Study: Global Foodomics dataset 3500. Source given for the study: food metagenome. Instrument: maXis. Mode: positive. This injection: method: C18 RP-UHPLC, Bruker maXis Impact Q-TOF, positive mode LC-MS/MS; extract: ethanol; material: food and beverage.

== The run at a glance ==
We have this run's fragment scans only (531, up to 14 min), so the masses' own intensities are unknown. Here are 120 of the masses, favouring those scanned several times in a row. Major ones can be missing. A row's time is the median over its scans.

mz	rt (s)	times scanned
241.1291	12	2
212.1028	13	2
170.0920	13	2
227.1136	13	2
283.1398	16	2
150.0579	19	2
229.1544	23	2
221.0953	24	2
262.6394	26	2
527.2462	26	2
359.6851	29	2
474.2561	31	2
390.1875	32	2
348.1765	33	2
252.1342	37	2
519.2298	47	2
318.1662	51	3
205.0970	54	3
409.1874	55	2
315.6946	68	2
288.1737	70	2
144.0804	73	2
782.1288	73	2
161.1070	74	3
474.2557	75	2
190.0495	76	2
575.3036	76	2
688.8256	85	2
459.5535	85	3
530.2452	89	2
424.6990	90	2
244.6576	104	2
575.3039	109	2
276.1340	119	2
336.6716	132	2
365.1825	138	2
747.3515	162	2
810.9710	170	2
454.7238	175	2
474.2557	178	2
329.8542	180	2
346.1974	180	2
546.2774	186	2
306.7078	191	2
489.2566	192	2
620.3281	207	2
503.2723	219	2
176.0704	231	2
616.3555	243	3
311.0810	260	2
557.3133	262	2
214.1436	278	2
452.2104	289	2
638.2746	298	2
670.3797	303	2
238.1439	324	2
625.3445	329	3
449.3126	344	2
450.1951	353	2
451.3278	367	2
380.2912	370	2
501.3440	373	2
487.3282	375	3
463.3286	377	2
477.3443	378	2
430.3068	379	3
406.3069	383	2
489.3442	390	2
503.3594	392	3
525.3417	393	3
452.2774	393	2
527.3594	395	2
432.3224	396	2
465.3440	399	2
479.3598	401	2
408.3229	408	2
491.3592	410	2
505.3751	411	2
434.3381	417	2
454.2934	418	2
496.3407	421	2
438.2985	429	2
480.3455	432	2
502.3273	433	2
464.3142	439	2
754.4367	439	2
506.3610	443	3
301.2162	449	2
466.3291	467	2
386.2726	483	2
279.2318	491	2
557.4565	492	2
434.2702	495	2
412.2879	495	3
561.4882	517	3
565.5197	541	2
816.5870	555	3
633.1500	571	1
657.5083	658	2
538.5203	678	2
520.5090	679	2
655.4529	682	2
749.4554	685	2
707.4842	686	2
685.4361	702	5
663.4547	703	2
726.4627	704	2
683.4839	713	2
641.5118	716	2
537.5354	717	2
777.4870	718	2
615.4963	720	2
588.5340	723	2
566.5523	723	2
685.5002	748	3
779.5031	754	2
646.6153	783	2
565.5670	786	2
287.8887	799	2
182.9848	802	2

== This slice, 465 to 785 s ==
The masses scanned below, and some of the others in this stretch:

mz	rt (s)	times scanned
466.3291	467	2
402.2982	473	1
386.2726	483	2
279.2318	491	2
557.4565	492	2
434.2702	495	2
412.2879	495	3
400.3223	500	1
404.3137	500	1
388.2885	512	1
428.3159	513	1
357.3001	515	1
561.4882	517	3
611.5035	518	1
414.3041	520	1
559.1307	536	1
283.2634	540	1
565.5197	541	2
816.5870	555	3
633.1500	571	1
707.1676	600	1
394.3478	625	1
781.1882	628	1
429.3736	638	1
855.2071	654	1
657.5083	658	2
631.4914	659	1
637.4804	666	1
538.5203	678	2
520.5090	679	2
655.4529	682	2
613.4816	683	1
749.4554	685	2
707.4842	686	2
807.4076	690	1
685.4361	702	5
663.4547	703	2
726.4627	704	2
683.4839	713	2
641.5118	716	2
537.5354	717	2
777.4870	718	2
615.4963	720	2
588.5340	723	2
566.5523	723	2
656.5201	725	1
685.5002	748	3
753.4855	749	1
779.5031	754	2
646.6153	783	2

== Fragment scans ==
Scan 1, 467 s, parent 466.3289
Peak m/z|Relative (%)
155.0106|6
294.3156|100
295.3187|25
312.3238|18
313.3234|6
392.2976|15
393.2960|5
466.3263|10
Likely formula C23H48NO6P ([M+H]+, ion C23H49NO6P+). Class: Glycerophospholipids.
Assigned peaks: 466.3263 precursor; 312.3238 C20H42NO+ loss of C3H7O5P; 294.3156 C20H40N+ loss of C3H9O6P; 155.0106 C3H8O5P+
Ranked candidates for C23H48NO6P [M+H]+: CCCCCCCCC=CCCCCCCCCNCCOP(=O)(O)OCC(O)CO (in silico) 0.09; none of these 0.91

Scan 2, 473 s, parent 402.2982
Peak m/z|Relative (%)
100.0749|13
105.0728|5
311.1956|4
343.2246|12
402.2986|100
Best ion formula, uncertain: C23H41NNaO3+.
Assigned peaks: 402.2986 precursor; 343.2246 C20H32NaO3+ loss of C3H9N; 100.0749 C5H10NO+

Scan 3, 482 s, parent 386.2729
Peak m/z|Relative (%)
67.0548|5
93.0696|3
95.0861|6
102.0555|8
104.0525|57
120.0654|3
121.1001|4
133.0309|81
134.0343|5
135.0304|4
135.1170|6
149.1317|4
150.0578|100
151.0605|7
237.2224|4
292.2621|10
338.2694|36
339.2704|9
Probably FA 16:1 amide of methionine, C21H39NO3S, as [M+H]+.
Assigned peaks: 338.2694 C20H36NO3+ loss of CH4S; 292.2621 C19H34NO+ loss of C2H6O2S; 150.0578 C5H12NO2S+; 135.1170 C10H15+; 133.0309 C5H9O2S+; 121.1001 C9H13+; 104.0525 C4H10NS+; 102.0555 C4H8NO2+; 95.0861 C7H11+; 67.0548 C5H7+

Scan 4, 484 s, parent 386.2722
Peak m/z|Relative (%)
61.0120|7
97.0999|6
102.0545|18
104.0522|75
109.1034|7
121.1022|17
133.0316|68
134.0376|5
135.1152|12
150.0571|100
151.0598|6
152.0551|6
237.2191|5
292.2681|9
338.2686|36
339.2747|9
[M+H]+ of FA 16:1 amide of methionine, C21H39NO3S; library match, given at the level the spectrum supports.
Assigned peaks: 338.2686 C20H36NO3+ loss of CH4S; 150.0571 C5H12NO2S+; 133.0316 C5H9O2S+; 104.0522 C4H10NS+; 102.0545 C4H8NO2+

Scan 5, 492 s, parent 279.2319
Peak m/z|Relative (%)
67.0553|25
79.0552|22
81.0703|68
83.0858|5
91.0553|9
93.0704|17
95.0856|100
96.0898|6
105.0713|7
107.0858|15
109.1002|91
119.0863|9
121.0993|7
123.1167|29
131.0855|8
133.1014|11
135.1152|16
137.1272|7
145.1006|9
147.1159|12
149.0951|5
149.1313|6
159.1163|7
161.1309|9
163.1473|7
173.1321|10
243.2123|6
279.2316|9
Probably FA 18:3, C18H30O2, as [M+H]+.
Assigned peaks: 279.2316 precursor; 163.1473 C12H19+ loss of C6H12O2; 149.1313 C11H17+ loss of C7H14O2; 149.0951 C10H13O+ loss of C8H18O; 147.1159 C11H15+ loss of C7H16O2; 145.1006 C11H13+; 133.1014 C10H13+ loss of C8H18O2; 131.0855 C10H11+; 123.1167 C9H15+ loss of C9H16O2; 119.0863 C9H11+ loss of C9H20O2; 109.1002 C8H13+ loss of C10H18O2; 107.0858 C8H11+ loss of C10H20O2; 95.0856 C7H11+ loss of C11H20O2; 93.0704 C7H9+ loss of C11H22O2; 83.0858 C6H11+ loss of C12H20O2; 81.0703 C6H9+ loss of C12H22O2

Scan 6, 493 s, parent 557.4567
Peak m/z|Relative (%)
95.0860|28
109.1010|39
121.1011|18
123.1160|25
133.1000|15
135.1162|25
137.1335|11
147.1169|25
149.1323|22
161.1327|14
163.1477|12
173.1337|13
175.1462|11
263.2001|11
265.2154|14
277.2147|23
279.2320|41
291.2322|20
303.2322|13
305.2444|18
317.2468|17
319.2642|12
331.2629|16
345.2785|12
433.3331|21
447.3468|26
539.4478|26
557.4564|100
Appears at about the same time as scan 5, and the two masses fit one molecule, C18H30O2, as [M+H]+ there and [2M+H]+ here. The ion is then C36H61O4+.
Assigned peaks: 557.4564 precursor; 539.4478 C36H59O3+ loss of H2O; 447.3468 C28H47O4+ loss of C8H14; 433.3331 C27H45O4+ loss of C9H16; 345.2785 C23H37O2+; 331.2629 C22H35O2+; 319.2642 C21H35O2+; 317.2468 C21H33O2+; 303.2322 C20H31O2+; 291.2322 C19H31O2+; 279.2320 C18H31O2+; 277.2147 C18H29O2+; 265.2154 C17H29O2+; 263.2001 C17H27O2+; 163.1477 C12H19+; 161.1327 C12H17+; 149.1323 C11H17+; 147.1169 C11H15+; 135.1162 C10H15+; 133.1000 C10H13+; 123.1160 C9H15+; 121.1011 C9H13+; 109.1010 C8H13+; 95.0860 C7H11+

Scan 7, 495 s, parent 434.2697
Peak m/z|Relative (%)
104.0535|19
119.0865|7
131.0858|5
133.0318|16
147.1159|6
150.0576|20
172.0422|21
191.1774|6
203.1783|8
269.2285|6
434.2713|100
Tentatively the lipid FA 18:2 amide of methionine (C23H41NO3S, [M+Na]+).
Assigned peaks: 434.2713 precursor; 269.2285 C17H33S+ loss of C6H8NNaO3; 203.1783 C15H23+; 172.0422 C7H10NO2S+; 150.0576 C5H12NO2S+; 147.1159 C11H15+; 133.0318 C5H9O2S+; 131.0858 C10H11+; 104.0535 C4H10NS+

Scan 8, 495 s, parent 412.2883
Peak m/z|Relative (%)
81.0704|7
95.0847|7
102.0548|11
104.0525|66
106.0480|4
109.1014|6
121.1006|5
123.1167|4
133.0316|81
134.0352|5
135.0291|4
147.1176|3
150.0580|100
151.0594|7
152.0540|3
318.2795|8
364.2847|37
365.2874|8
Appears at about the same time as scan 7, and the two masses fit one molecule, C23H41NO3S, as [M+Na]+ there and [M+H]+ here. Tentatively the lipid FA 18:2 amide of methionine (C23H41NO3S, [M+H]+).
Assigned peaks: 364.2847 C22H38NO3+ loss of CH4S; 318.2795 C21H36NO+ loss of C2H6O2S; 150.0580 C5H12NO2S+; 133.0316 C5H9O2S+; 121.1006 C9H13+; 109.1014 C8H13+; 104.0525 C4H10NS+; 102.0548 C4H8NO2+; 95.0847 C7H11+; 81.0704 C6H9+

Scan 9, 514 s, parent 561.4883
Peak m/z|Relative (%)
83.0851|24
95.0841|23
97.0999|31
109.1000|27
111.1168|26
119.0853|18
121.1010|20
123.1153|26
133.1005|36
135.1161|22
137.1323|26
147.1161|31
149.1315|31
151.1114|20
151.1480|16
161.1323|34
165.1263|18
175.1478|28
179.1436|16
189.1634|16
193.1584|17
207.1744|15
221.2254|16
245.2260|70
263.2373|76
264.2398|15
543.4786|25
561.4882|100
Composition C36H65O4+; not identified further.
Assigned peaks: 561.4882 precursor; 543.4786 C36H63O3+ loss of H2O; 263.2373 C18H31O+; 245.2260 C18H29+; 221.2254 C16H29+; 207.1744 C14H23O+; 193.1584 C13H21O+; 189.1634 C14H21+; 179.1436 C12H19O+; 175.1478 C13H19+; 165.1263 C11H17O+; 161.1323 C12H17+; 151.1480 C11H19+; 151.1114 C10H15O+; 149.1315 C11H17+; 147.1161 C11H15+; 137.1323 C10H17+; 135.1161 C10H15+; 133.1005 C10H13+; 121.1010 C9H13+; 119.0853 C9H11+; 111.1168 C8H15+; 83.0851 C6H11+

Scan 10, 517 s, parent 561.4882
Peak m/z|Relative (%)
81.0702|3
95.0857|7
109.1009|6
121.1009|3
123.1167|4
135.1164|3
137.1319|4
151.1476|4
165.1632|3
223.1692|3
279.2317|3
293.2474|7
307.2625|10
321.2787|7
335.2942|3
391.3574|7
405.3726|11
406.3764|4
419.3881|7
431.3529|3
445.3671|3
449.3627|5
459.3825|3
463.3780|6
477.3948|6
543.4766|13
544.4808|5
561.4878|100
Composition C36H65O4+; not identified further. Class: Fatty Acyls.
Assigned peaks: 561.4878 precursor; 543.4766 C36H63O3+ loss of H2O; 477.3948 C30H53O4+ loss of C6H12; 463.3780 C29H51O4+ loss of C7H14; 459.3825 C30H51O3+ loss of C6H14O; 449.3627 C28H49O4+ loss of C8H16; 445.3671 C29H49O3+ loss of C7H16O; 431.3529 C28H47O3+ loss of C8H18O; 419.3881 C28H51O2+ loss of C8H14O2; 405.3726 C27H49O2+ loss of C9H16O2; 391.3574 C26H47O2+ loss of C10H18O2; 335.2942 C22H39O2+; 321.2787 C21H37O2+; 307.2625 C20H35O2+; 293.2474 C19H33O2+; 279.2317 C18H31O2+; 223.1692 C14H23O2+; 165.1632 C12H21+; 151.1476 C11H19+; 137.1319 C10H17+; 135.1164 C10H15+; 123.1167 C9H15+; 121.1009 C9H13+; 109.1009 C8H13+; 95.0857 C7H11+; 81.0702 C6H9+

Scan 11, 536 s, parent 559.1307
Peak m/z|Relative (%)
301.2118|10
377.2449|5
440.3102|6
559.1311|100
Reads as siloxane background ion. A better scan would help confirm this.

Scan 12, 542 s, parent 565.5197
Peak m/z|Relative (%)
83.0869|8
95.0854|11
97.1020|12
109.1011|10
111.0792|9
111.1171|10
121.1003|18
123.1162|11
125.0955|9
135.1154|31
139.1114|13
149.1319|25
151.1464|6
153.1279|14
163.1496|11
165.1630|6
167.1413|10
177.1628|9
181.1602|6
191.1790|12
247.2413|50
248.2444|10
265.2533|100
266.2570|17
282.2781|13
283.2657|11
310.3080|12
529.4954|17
Composition C36H69O4+; not identified further. Class: Fatty Acyls.
Assigned peaks: 529.4954 C36H65O2+ loss of 2 H2O; 265.2533 C18H33O+; 247.2413 C18H31+; 191.1790 C14H23+; 177.1628 C13H21+; 165.1630 C12H21+; 153.1279 C10H17O+; 149.1319 C11H17+; 139.1114 C9H15O+; 125.0955 C8H13O+; 123.1162 C9H15+; 121.1003 C9H13+; 111.1171 C8H15+; 109.1011 C8H13+; 95.0854 C7H11+

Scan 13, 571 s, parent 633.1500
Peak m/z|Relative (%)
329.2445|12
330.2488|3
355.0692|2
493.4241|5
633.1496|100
Reads as siloxane background ion. A better scan would help confirm this.

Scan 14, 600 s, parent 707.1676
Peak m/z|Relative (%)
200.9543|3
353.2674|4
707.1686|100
Reads as siloxane background ion. A better scan would help confirm this.

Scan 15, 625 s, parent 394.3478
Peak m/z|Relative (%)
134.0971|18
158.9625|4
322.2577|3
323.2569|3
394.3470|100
[M+H]+ of C28H43N; best candidate, uncertain: DODPA, CC(C)(C)CC(C)(C)c1ccc(Nc2ccc(C(C)(C)CC(C)(C)C)cc2)cc1. Class: Benzene and substituted derivatives. A better scan would help confirm this.
Assigned peaks: 394.3470 precursor; 134.0971 C9H12N+
Ranked candidates for C28H43N [M+H]+: DODPA, CC(C)(C)CC(C)(C)c1ccc(Nc2ccc(C(C)(C)CC(C)(C)C)cc2)cc1 0.53; CCC(C)(C)C(C)(C)c1ccc(Nc2ccc(C(C)(C)C(C)(C)CC)cc2)cc1 0.04; CCCCCC(C)(C)c1ccc(Nc2ccc(C(C)(C)CCCCC)cc2)cc1 0.03; none of these 0.40

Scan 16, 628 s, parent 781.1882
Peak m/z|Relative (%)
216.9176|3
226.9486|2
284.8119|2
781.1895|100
Reads as siloxane background ion. A better scan would help confirm this.

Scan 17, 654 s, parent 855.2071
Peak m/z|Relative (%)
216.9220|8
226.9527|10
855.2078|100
Reads as siloxane background ion. A better scan would help confirm this.

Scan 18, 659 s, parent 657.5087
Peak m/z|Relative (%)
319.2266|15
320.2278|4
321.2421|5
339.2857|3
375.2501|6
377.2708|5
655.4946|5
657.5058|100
Best ion formula, uncertain: C39H70NaO6+.
Assigned peaks: 657.5058 precursor; 375.2501 C21H36NaO4+; 339.2857 C19H40NaO3+; 321.2421 C20H33O3+; 319.2266 C20H31O3+

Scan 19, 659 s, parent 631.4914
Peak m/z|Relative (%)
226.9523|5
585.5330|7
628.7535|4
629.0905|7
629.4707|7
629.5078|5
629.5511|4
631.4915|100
Composition C37H68NaO6+; not identified further. A better scan would help confirm this.

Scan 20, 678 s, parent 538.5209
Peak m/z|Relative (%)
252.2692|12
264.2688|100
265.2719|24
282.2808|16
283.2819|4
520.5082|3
Level 3: Cer 18:1;O2/16:0 | C34H67NO3 | [M+H]+.
Assigned peaks: 264.2688 C18H34N+; 252.2692 C17H34N+

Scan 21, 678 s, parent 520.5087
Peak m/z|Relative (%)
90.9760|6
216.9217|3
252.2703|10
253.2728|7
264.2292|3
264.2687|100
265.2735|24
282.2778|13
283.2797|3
Elutes with scan 20, and the two masses fit one molecule, C34H67NO3, as [M+H]+ there and [M+H-H2O]+ here. The fragments point to ceramide: Cer 18:1;O2/16:0, C34H67NO3, [M+H-H2O]+. Double-bond positions are not determined.
Assigned peaks: 282.2778 C18H36NO+; 264.2687 C18H34N+

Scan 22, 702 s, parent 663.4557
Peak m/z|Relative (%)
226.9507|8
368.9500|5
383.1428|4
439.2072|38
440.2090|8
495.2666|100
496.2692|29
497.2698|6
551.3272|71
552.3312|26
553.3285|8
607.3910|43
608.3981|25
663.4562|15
C42H63O4P, seen as [M+H]+. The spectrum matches Tris(2,4-di-tert-butylphenyl)phosphate, CC(C)(C)c1ccc(OP(=O)(Oc2ccc(C(C)(C)C)cc2C(C)(C)C)Oc2ccc(C(C)(C)C)cc2C(C)(C)C)c(C(C)(C)C)c1 (MSI level 2).
Assigned peaks: 663.4562 precursor; 608.3981 C38H57O4P+•; 607.3910 C38H56O4P+ loss of C4H8; 551.3272 C34H48O4P+ loss of C8H16; 495.2666 C30H40O4P+ loss of C12H24

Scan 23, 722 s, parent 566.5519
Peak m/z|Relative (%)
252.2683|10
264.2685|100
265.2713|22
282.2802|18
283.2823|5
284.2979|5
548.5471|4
The fragments point to ceramide: Cer 18:1;O2/18:0, C36H71NO3, [M+H]+.
Assigned peaks: 282.2802 C18H36NO+; 264.2685 C18H34N+; 252.2683 C17H34N+

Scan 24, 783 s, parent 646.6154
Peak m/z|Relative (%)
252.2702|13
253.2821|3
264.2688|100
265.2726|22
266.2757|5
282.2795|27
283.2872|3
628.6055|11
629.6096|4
ceramide; Cer 18:1;O2/24:2; C42H79NO3; [M+H]+.
Assigned peaks: 282.2795 C18H36NO+; 264.2688 C18H34N+

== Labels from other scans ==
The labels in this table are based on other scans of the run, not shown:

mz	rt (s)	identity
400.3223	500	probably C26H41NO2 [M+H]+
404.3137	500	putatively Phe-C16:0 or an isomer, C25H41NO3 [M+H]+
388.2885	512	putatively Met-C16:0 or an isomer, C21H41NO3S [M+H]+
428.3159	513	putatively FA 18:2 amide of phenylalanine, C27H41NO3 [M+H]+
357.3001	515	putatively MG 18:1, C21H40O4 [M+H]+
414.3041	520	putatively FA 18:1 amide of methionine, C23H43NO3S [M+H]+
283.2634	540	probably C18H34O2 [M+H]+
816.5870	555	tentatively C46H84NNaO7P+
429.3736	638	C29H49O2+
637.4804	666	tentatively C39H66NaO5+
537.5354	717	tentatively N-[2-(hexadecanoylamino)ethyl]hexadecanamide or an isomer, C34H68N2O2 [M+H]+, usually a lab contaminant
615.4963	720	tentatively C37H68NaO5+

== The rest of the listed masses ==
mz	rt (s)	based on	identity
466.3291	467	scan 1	probably C23H48NO6P [M+H]+
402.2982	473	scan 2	tentatively C23H41NNaO3+
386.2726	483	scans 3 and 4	likely FA 16:1 amide of methionine, C21H39NO3S [M+H]+
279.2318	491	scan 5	likely FA 18:3, C18H30O2 [M+H]+
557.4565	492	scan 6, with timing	probably [2M+H]+ of the molecule that gives 279.2318 (likely FA 18:3)
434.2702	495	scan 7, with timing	probably [M+Na]+ of the molecule that gives 412.2879 (tentatively FA 18:2 amide of methionine)
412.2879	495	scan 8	tentatively FA 18:2 amide of methionine, C23H41NO3S [M+H]+
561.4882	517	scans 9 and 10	C36H65O4+
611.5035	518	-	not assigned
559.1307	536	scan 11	probably a siloxane background ion
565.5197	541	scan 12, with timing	probably [2M+H]+ of the molecule that gives 283.2634 (C18H34O2)
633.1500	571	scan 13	probably a siloxane background ion
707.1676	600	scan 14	probably a siloxane background ion
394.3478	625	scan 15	tentatively DODPA, C28H43N [M+H]+, usually a lab contaminant
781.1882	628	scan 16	probably a siloxane background ion
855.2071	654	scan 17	probably a siloxane background ion
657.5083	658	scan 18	tentatively C39H70NaO6+
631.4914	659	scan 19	probably C37H68NaO6+
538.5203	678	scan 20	Cer 18:1;O2/16:0, C34H67NO3 [M+H]+
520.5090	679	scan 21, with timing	probably [M+H-H2O]+ of the molecule that gives 538.5203 (Cer 18:1;O2/16:0)
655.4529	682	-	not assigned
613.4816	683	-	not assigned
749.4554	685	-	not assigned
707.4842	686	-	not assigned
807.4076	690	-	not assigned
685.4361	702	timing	probably [M+Na]+ of the molecule that gives 663.4547 (putatively Tris(2,4-di-tert-butylphenyl)phosphate), usually a lab contaminant
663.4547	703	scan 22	putatively Tris(2,4-di-tert-butylphenyl)phosphate, C42H63O4P [M+H]+, usually a lab contaminant
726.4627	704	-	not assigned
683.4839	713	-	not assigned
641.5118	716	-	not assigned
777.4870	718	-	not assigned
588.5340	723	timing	probably [M+Na]+ of the molecule that gives 566.5523 (Cer 18:1;O2/18:0)
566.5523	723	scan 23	Cer 18:1;O2/18:0, C36H71NO3 [M+H]+
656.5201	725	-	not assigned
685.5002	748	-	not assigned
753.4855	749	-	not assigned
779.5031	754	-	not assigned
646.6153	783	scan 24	Cer 18:1;O2/24:2, C42H79NO3 [M+H]+

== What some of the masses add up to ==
- At 491 s, 2 masses probably come from one molecule, likely FA 18:3 (C18H30O2): 279.2318 [M+H]+ and 557.4565 [2M+H]+.
- At 495 s, 2 masses probably come from one molecule, tentatively FA 18:2 amide of methionine (C23H41NO3S): 412.2879 [M+H]+ and 434.2702 [M+Na]+.
- At 540 s, 2 masses probably come from one molecule, C18H34O2: 283.2634 [M+H]+ and 565.5197 [2M+H]+.
- At 678 s, 2 masses probably come from one molecule, Cer 18:1;O2/16:0 (C34H67NO3): 538.5203 [M+H]+ and 520.5090 [M+H-H2O]+.
- At 703 s, 2 masses probably come from one molecule, putatively Tris(2,4-di-tert-butylphenyl)phosphate (C42H63O4P), usually a lab contaminant: 663.4547 [M+H]+ and 685.4361 [M+Na]+.
- At 723 s, 2 masses probably come from one molecule, Cer 18:1;O2/18:0 (C36H71NO3): 566.5523 [M+H]+ and 588.5340 [M+Na]+.